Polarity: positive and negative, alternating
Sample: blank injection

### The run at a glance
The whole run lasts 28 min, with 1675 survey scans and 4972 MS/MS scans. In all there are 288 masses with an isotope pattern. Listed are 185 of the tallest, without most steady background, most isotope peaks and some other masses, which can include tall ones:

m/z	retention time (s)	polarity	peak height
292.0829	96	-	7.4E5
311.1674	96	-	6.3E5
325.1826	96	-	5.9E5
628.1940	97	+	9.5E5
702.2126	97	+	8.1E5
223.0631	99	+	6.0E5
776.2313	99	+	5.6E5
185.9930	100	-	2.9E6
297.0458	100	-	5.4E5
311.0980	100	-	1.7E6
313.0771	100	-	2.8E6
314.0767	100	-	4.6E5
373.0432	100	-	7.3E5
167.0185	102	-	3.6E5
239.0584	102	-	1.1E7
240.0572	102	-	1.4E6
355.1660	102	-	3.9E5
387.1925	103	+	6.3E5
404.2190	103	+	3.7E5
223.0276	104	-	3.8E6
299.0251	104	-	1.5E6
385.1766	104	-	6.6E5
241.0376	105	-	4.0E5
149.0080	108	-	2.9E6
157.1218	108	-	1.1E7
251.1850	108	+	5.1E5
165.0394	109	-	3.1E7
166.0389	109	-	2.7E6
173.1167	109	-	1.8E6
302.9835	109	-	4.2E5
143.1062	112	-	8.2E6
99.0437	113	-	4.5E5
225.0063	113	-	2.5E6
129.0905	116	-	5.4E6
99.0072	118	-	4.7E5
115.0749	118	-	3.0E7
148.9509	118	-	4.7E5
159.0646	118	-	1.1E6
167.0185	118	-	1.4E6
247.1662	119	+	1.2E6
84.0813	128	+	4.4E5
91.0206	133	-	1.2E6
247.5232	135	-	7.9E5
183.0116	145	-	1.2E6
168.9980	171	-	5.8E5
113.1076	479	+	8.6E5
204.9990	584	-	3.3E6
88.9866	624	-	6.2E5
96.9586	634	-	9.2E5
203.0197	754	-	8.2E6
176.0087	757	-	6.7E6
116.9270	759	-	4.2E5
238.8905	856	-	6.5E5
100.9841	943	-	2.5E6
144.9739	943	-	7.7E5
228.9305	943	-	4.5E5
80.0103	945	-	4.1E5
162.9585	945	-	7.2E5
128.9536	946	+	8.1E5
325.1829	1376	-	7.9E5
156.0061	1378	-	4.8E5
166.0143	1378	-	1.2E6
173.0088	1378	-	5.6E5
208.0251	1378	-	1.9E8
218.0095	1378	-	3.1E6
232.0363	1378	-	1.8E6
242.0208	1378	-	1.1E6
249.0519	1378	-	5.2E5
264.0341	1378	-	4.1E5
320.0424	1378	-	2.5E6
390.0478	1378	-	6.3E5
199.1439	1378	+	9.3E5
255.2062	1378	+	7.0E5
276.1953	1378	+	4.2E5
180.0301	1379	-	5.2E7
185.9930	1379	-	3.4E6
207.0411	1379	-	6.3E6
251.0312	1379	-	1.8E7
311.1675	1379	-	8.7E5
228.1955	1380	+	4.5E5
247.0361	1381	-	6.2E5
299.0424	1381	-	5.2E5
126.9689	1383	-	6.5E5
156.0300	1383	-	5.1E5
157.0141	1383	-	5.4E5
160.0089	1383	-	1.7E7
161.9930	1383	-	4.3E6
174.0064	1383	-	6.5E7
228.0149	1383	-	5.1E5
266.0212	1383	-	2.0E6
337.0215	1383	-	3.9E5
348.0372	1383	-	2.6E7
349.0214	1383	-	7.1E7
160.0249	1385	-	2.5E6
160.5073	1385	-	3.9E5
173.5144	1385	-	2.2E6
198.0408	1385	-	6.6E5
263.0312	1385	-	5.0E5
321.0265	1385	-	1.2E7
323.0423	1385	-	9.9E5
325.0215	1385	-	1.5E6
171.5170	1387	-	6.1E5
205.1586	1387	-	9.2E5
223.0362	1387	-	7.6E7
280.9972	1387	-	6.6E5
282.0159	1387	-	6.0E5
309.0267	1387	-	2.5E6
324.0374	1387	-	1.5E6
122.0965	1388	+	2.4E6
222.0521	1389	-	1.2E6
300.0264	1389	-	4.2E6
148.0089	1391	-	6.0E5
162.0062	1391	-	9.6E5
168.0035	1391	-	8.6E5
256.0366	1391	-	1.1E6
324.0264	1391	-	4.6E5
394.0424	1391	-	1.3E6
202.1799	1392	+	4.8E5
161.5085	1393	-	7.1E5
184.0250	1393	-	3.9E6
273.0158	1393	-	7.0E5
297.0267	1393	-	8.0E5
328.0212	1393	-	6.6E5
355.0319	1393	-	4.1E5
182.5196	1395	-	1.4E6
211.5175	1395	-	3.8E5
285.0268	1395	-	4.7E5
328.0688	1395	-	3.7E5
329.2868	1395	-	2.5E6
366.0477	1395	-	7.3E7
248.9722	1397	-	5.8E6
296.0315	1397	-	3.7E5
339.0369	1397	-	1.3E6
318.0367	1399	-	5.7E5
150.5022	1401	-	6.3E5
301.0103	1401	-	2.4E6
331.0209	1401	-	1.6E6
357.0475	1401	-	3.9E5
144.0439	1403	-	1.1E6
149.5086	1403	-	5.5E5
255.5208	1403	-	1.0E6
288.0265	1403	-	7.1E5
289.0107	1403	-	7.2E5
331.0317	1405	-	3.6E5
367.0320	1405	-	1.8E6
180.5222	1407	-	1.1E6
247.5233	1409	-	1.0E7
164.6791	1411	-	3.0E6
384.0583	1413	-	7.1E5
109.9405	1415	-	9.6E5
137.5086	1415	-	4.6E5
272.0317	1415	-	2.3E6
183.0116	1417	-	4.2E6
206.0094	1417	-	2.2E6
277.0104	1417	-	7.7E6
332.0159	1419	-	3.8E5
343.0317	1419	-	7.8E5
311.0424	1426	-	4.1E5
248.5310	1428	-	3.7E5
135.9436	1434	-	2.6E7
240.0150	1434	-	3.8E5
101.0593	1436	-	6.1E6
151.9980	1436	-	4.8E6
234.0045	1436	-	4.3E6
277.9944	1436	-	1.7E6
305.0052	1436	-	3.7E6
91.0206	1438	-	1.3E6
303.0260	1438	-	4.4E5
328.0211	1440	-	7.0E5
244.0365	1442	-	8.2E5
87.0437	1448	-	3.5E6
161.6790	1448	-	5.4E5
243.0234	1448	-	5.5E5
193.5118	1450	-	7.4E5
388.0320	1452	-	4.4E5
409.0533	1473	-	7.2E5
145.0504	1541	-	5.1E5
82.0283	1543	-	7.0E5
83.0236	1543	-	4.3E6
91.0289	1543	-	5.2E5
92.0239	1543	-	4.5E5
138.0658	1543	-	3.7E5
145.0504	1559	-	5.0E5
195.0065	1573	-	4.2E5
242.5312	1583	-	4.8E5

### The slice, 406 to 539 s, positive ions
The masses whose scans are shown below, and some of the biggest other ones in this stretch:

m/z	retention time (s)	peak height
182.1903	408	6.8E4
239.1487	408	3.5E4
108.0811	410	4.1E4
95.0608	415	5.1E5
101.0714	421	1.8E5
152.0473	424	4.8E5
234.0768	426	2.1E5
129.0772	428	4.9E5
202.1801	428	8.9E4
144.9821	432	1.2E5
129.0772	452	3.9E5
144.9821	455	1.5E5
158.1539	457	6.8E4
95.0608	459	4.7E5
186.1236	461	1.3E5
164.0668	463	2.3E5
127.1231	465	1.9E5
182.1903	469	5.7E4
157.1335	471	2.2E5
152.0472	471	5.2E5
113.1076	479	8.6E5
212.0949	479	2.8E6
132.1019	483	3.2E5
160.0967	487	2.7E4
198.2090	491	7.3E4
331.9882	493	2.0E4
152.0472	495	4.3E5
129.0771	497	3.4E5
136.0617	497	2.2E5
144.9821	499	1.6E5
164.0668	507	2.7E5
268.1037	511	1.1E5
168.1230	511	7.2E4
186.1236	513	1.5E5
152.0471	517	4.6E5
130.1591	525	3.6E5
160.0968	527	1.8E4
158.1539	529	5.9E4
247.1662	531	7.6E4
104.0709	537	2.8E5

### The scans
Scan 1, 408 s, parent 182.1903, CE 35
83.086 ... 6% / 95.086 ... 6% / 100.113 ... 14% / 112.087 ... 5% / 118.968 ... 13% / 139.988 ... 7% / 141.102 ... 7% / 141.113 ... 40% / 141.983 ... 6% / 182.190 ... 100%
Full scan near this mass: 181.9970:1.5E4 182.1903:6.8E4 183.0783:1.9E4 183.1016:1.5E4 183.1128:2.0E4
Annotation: Tentative composition C12H24N+.

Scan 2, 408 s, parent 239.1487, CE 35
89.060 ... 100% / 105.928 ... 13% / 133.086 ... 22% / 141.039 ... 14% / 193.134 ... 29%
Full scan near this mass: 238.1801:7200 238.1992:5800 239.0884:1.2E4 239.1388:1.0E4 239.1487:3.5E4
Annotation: Tentatively pentaethylene glycol, OCCOCCOCCOCCOCCO (C10H22O6, [M+H]+).
Possible structures for C10H22O6 [M+H]+ (probability): 0.59 pentaethylene glycol, OCCOCCOCCOCCOCCO; 0.41 not listed

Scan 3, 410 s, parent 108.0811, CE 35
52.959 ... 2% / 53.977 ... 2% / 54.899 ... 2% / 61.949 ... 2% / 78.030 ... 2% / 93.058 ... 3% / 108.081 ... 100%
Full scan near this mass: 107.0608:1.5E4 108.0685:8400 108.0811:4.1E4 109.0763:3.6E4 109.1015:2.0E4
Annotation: Tentative composition C7H10N+.

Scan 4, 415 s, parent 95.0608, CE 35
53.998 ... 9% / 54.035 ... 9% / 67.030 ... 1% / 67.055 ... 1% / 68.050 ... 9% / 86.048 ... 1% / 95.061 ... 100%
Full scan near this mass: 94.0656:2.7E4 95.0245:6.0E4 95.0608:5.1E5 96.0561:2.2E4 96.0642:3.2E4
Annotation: Ion formula C5H7N2+; adduct and structure open.

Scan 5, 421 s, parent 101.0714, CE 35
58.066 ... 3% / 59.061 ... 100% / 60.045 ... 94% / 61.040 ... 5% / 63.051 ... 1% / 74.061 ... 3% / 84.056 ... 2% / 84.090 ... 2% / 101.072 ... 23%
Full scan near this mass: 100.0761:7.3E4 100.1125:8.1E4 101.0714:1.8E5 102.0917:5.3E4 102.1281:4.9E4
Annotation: Tentative composition C4H9N2O+.

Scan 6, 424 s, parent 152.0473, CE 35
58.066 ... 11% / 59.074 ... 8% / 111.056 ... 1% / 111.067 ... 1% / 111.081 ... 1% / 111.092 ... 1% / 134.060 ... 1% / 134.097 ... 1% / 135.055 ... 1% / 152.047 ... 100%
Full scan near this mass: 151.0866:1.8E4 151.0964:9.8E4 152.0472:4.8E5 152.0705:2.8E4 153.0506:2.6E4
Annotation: Tentatively Caprolactam, OC1=NCCCCC1 (C6H11NO, [M+K]+). This ion alone may not settle the call.

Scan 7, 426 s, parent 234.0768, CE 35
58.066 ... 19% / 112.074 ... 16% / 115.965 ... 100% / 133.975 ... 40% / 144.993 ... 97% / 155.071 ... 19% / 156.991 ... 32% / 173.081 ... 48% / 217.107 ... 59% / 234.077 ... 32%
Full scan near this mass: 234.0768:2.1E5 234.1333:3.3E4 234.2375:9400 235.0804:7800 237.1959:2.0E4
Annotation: Ion formula C7H17NNaO4S+; adduct and structure open. This ion alone may not settle the call. Much of the strong signal is not assigned to this ion.

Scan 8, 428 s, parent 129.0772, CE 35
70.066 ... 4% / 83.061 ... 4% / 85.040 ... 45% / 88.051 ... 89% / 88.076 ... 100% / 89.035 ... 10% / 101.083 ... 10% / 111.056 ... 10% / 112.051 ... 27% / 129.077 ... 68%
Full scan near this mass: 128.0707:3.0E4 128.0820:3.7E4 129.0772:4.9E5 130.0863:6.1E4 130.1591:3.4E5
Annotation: Ion formula C4H9N4O+; adduct and structure open. Class: Carboxylic acids and derivatives.

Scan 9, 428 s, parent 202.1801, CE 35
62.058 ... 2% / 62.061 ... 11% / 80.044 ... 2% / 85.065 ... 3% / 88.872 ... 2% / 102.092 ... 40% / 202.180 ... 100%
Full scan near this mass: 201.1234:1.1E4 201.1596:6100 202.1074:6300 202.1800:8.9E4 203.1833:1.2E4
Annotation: C11H24NO2+; most likely C11H23NO2 as [M+H]+. No structure assigned.
Possible structures for C11H23NO2 [M+H]+ (probability): 0.19 4-Hydroxy-1-(2-hydroxyethyl)-2,2,6,6-tetramethylpiperidine, CC1(C)CC(O)CC(C)(C)N1CCO; 0.04 1-(2-hydroxyethyl)-2,2,5,5-tetramethylpiperidin-4-ol, CC1(C)CN(CCO)C(C)(C)CC1O; 0.04 1-(2-hydroxyethyl)-2,2,6,6-tetramethylpiperidin-3-ol, CC1(C)CCC(O)C(C)(C)N1CCO; 0.04 2,2-diethyl-1-hydroxy-6,6-dimethylpiperidin-4-ol, CCC1(CC)CC(O)CC(C)(C)N1O; 0.04 1-(2-hydroxyethyl)-2,2,5,6-tetramethylpiperidin-4-ol, CC1C(O)CC(C)(C)N(CCO)C1C; 0.65 not listed

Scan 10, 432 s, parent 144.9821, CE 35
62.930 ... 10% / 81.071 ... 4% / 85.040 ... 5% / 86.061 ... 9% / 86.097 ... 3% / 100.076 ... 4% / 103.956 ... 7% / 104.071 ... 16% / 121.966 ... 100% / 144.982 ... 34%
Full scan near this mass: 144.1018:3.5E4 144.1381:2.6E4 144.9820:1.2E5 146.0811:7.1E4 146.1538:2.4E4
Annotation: Reads as inorganic or metal-containing ion.

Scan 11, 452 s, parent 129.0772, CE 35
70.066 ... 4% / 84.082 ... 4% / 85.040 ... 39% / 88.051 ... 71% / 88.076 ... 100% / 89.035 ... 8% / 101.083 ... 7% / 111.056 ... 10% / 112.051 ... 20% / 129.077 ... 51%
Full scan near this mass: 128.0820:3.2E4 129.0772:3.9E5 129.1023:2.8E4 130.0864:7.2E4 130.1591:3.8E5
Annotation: Ion formula C4H9N4O+; adduct and structure open. Class: Carboxylic acids and derivatives.

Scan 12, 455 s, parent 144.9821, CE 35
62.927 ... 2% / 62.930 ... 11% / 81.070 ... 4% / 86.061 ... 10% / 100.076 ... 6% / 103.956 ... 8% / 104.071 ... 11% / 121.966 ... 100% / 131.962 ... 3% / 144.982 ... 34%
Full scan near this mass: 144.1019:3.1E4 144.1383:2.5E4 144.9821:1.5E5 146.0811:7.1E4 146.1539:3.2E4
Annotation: Reads as inorganic or metal-containing ion.

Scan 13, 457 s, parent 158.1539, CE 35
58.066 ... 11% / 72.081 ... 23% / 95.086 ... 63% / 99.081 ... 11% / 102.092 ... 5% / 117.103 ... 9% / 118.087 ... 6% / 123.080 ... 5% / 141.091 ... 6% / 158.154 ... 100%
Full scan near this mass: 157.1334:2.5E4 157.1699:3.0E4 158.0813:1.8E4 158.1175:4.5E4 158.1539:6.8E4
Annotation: C9H20NO+; most likely C9H19NO as [M+H]+. No structure assigned. The spectrum may be mixed.

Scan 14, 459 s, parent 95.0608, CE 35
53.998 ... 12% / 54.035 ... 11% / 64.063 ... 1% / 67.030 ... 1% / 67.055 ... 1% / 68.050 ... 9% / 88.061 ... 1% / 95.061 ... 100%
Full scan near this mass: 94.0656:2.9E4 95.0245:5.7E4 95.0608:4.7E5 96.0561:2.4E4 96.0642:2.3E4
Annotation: Ion formula C5H7N2+; adduct and structure open.

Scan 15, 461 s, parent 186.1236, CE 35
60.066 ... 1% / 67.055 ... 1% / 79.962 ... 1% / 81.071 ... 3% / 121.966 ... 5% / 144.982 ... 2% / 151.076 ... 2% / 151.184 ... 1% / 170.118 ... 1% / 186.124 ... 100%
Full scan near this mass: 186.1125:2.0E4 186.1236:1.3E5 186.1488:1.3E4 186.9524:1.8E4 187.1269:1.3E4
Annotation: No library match. No confident formula. Small ions: 81.071 C6H9+, 67.055 C5H7+.

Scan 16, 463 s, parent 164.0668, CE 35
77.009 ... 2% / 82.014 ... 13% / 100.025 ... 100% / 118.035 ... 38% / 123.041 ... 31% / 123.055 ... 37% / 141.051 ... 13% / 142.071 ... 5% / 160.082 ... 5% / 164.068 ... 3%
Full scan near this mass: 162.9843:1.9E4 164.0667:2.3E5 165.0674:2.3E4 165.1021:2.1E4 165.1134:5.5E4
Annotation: Likely magnesium adduct ion: MgC6H10N3O+.

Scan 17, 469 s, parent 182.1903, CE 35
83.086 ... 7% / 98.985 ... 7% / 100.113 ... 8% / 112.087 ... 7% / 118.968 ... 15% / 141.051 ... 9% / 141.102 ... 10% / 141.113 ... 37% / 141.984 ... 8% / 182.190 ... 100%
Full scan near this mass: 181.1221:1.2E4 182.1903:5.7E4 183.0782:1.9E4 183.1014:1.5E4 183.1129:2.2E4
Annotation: Tentative composition C12H24N+. The spectrum may be mixed.

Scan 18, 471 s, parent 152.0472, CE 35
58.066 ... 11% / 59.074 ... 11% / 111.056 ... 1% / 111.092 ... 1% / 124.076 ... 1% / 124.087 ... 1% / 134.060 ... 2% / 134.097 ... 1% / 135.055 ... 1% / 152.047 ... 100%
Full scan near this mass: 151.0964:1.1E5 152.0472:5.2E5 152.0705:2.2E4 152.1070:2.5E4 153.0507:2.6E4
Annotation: Ion formula C6H11KNO+; adduct and structure open. This ion alone may not settle the call.

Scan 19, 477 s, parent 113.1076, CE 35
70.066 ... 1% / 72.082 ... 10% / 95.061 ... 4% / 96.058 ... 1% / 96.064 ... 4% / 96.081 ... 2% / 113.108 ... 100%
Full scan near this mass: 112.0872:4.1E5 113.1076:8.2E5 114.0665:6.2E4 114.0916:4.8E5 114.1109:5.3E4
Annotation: Ion formula C6H13N2+; adduct and structure open.

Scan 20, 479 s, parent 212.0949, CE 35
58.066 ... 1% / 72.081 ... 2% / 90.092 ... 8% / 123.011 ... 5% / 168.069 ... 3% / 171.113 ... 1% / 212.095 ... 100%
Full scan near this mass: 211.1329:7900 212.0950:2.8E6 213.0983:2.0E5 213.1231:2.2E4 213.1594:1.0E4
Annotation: Ion formula C7H18NO4S+; adduct and structure open. Class: Organic sulfonic acids and derivatives.

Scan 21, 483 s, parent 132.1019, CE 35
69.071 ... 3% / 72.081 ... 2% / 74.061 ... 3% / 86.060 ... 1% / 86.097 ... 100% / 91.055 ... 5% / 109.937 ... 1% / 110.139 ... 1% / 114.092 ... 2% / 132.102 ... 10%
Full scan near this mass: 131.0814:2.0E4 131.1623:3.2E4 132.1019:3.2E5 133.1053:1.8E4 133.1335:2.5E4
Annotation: Tentatively Isoleucine, CCC(C)C(N)C(=O)O or a related isomer (C6H13NO2, [M+H]+). Class: Carboxylic acids and derivatives.
Possible structures for C6H13NO2 [M+H]+ (probability): 0.26 Isoleucine, CCC(C)C(N)C(=O)O; 0.09 Leucine, CC(C)CC(N)C(=O)O; 0.03 Norleucine, CCCCC(N)C(=O)O; 0.62 not listed

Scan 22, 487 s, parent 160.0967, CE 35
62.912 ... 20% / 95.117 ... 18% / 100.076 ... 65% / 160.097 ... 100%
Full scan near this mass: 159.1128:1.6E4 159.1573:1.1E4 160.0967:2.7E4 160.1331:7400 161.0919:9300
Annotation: Tentative composition C7H14NO3+.
Possible structures for C7H13NO3 [M+H]+ (probability): 0.37 C2:0 N-Acyl 5-aminovaleric acid, CC(=O)NCCCCC(=O)O; 0.63 not listed

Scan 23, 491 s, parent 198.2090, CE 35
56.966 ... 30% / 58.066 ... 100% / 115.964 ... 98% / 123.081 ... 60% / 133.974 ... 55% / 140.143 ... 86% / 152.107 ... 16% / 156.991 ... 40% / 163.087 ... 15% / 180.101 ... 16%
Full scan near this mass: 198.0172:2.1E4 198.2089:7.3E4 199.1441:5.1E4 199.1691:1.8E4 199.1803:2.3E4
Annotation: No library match. No confident formula. Small ions: 140.143 C9H18N+.

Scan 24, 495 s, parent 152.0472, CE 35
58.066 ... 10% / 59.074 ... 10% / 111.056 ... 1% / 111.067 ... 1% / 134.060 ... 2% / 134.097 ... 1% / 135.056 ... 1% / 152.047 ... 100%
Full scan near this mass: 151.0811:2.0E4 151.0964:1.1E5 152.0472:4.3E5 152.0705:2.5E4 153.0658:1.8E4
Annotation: Tentative composition C6H11KNO+. This ion alone may not settle the call.

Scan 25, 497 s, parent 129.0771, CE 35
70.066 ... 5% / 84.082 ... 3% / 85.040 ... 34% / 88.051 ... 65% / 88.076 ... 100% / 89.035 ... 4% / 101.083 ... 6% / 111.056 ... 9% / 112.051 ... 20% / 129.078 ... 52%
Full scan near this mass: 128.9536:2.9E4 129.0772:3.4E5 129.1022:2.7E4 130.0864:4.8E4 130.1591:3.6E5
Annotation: Ion formula C4H9N4O+; adduct and structure open. Class: Carboxylic acids and derivatives.

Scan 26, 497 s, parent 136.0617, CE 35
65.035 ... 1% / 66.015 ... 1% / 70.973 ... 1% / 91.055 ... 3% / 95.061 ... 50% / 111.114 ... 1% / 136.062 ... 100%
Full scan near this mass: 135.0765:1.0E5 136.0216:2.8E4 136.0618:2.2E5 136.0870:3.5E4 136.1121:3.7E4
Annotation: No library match. No confident formula. Small ions: 95.061 C5H7N2+, 91.055 C7H7+.

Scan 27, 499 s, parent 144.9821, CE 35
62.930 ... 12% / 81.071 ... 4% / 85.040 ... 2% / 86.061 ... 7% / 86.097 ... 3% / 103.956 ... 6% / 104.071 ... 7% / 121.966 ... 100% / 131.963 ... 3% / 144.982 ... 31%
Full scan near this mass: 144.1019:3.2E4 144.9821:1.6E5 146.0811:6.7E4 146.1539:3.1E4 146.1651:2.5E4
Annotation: Reads as inorganic or metal-containing ion.

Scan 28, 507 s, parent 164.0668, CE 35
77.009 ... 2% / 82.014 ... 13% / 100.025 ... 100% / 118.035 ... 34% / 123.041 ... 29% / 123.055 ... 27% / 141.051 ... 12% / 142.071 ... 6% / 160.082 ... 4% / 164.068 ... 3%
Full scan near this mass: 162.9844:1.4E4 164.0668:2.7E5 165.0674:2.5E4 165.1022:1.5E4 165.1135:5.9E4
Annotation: Likely magnesium adduct ion: MgC6H10N3O+.

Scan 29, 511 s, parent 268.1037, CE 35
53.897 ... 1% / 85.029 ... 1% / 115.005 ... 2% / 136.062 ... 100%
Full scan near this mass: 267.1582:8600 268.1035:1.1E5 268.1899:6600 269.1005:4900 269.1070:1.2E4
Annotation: Tentative composition C10H14N5O4+.
Possible structures for C10H13N5O4 [M+H]+ (probability): 0.34 Adenosine, Nc1ncnc2c1ncn2C1OC(CO)C(O)C1O; 0.66 not listed

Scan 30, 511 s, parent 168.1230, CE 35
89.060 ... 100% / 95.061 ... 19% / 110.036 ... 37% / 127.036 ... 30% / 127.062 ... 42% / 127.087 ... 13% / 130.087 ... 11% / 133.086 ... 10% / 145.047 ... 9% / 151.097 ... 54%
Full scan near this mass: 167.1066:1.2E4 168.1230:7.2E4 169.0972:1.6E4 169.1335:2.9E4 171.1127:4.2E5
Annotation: C6H18NO4+; most likely C6H14O4 as [M+NH4]+. No structure assigned. Class: Organooxygen compounds.
Possible structures for C6H14O4 [M+NH4]+ (probability): 0.50 Triethylene glycol, OCCOCCOCCO; 0.50 not listed

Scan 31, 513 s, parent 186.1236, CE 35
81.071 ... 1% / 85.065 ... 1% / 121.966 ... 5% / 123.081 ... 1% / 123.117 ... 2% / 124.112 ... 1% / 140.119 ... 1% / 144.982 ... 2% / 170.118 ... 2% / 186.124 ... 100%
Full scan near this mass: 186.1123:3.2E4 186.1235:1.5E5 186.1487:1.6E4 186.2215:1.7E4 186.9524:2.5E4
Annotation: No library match. No confident formula. Mass differences fit CH2O2 to 140.119. Small ions: 140.119 C7H14N3+, 123.117 C9H15+, 81.071 C6H9+.

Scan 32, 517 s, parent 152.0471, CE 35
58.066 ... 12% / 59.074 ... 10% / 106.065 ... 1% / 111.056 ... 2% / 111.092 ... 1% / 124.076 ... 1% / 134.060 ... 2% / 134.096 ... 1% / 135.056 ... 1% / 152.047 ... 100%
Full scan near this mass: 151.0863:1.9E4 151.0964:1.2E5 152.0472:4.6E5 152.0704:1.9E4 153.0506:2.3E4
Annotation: Tentatively Caprolactam, OC1=NCCCCC1 (C6H11NO, [M+K]+). This ion alone may not settle the call.

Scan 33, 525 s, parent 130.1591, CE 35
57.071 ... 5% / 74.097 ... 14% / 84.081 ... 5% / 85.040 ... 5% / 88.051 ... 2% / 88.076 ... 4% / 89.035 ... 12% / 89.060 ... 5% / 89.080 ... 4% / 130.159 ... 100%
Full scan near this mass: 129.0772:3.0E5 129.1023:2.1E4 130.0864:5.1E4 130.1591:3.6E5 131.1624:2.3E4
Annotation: Ion formula C8H20N+; adduct and structure open.

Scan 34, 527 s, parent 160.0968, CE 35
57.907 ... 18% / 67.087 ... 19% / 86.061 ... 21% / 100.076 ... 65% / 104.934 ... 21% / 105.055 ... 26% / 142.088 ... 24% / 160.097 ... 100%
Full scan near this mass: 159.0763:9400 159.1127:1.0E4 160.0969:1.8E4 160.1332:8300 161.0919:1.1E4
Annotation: C7H14NO3+; most likely C7H13NO3 as [M+H]+. No structure assigned.
Possible structures for C7H13NO3 [M+H]+ (probability): 0.34 C2:0 N-Acyl 5-aminovaleric acid, CC(=O)NCCCCC(=O)O; 0.04 COC(=O)C1CC(O)CCN1; 0.04 methyl 5-(hydroxymethyl)pyrrolidine-2-carboxylate, COC(=O)C1CCC(CO)N1; 0.58 not listed

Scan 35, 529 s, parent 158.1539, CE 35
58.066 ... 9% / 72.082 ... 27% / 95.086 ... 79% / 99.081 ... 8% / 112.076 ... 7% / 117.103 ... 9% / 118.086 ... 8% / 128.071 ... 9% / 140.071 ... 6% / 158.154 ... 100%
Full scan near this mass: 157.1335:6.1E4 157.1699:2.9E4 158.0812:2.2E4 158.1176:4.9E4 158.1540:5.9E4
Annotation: C9H20NO+; most likely C9H19NO as [M+H]+. No structure assigned. The spectrum may be mixed.

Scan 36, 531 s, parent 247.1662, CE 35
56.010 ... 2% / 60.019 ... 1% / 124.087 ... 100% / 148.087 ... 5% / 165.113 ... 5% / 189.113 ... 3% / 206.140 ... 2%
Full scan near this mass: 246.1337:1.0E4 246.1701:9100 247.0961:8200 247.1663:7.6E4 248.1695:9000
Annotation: Tentative composition C12H19N6+.

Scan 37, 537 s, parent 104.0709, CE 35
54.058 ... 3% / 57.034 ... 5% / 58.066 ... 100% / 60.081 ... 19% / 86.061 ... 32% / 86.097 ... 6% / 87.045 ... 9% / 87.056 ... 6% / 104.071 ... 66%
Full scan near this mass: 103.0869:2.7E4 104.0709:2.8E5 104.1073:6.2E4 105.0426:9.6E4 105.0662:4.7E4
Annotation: Tentatively 3-aminoisobutanoic acid, CC(CN)C(=O)O or a related isomer (C4H9NO2, [M+H]+).
Possible structures for C4H9NO2 [M+H]+ (probability): 0.34 3-aminoisobutanoic acid, CC(CN)C(=O)O; 0.66 not listed

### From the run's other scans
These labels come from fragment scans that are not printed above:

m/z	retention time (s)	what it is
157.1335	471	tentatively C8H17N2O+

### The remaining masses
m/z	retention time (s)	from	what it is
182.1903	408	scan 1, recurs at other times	tentatively C12H24N+ (perhaps background, or a peak's tail)
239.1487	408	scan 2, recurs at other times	tentatively pentaethylene glycol, C10H22O6 [M+H]+, usually a lab contaminant (perhaps background, or a peak's tail)
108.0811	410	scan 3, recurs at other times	tentatively C7H10N+ (perhaps background, or a peak's tail)
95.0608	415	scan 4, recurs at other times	C5H7N2+ (perhaps background, or a peak's tail)
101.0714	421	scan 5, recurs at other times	tentatively C4H9N2O+ (perhaps background, or a peak's tail)
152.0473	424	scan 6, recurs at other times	tentatively Caprolactam, C6H11NO [M+K]+, usually a lab contaminant (perhaps background, or a peak's tail)
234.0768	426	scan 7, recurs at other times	probably C7H17NNaO4S+ (the spectrum may be mixed) (perhaps background, or a peak's tail)
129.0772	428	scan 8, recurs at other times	C4H9N4O+ (perhaps background, or a peak's tail)
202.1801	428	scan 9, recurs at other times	probably C11H23NO2 [M+H]+ (perhaps background, or a peak's tail)
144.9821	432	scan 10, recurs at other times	probably an inorganic or metal-containing ion (perhaps background, or a peak's tail)
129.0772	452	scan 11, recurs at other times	C4H9N4O+ (perhaps background, or a peak's tail)
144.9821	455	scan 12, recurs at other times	probably an inorganic or metal-containing ion (perhaps background, or a peak's tail)
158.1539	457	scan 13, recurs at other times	probably C9H19NO [M+H]+ (the spectrum may be mixed) (perhaps background, or a peak's tail)
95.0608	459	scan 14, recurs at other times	C5H7N2+ (perhaps background, or a peak's tail)
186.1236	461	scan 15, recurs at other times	unknown (perhaps background, or a peak's tail)
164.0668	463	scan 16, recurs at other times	probably a magnesium adduct ion (perhaps background, or a peak's tail)
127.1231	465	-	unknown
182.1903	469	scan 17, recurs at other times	tentatively C12H24N+ (the spectrum may be mixed) (perhaps background, or a peak's tail)
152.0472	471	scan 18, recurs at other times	probably C6H11KNO+ (perhaps background, or a peak's tail)
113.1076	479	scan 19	C6H13N2+
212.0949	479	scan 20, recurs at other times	C7H18NO4S+ (perhaps background, or a peak's tail)
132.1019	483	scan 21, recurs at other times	tentatively Isoleucine or an isomer, C6H13NO2 [M+H]+ (perhaps background, or a peak's tail)
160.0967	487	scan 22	tentatively C7H14NO3+
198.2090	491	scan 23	unknown
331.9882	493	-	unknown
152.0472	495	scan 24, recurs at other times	tentatively C6H11KNO+ (perhaps background, or a peak's tail)
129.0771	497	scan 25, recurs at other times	C4H9N4O+ (perhaps background, or a peak's tail)
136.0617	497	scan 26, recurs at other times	unknown (perhaps background, or a peak's tail)
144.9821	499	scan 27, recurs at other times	probably an inorganic or metal-containing ion (perhaps background, or a peak's tail)
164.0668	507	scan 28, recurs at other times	probably a magnesium adduct ion (perhaps background, or a peak's tail)
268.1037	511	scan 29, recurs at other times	tentatively C10H14N5O4+ (perhaps background, or a peak's tail)
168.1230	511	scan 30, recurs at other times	probably C6H14O4 [M+NH4]+ (perhaps background, or a peak's tail)
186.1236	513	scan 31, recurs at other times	unknown (perhaps background, or a peak's tail)
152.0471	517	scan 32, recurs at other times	tentatively Caprolactam, C6H11NO [M+K]+, usually a lab contaminant (perhaps background, or a peak's tail)
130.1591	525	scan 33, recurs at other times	probably C8H20N+ (perhaps background, or a peak's tail)
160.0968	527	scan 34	probably C7H13NO3 [M+H]+
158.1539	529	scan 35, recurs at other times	probably C9H19NO [M+H]+ (the spectrum may be mixed) (perhaps background, or a peak's tail)
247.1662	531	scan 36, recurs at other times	tentatively C12H19N6+ (perhaps background, or a peak's tail)
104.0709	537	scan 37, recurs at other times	tentatively 3-aminoisobutanoic acid or an isomer, C4H9NO2 [M+H]+ (perhaps background, or a peak's tail)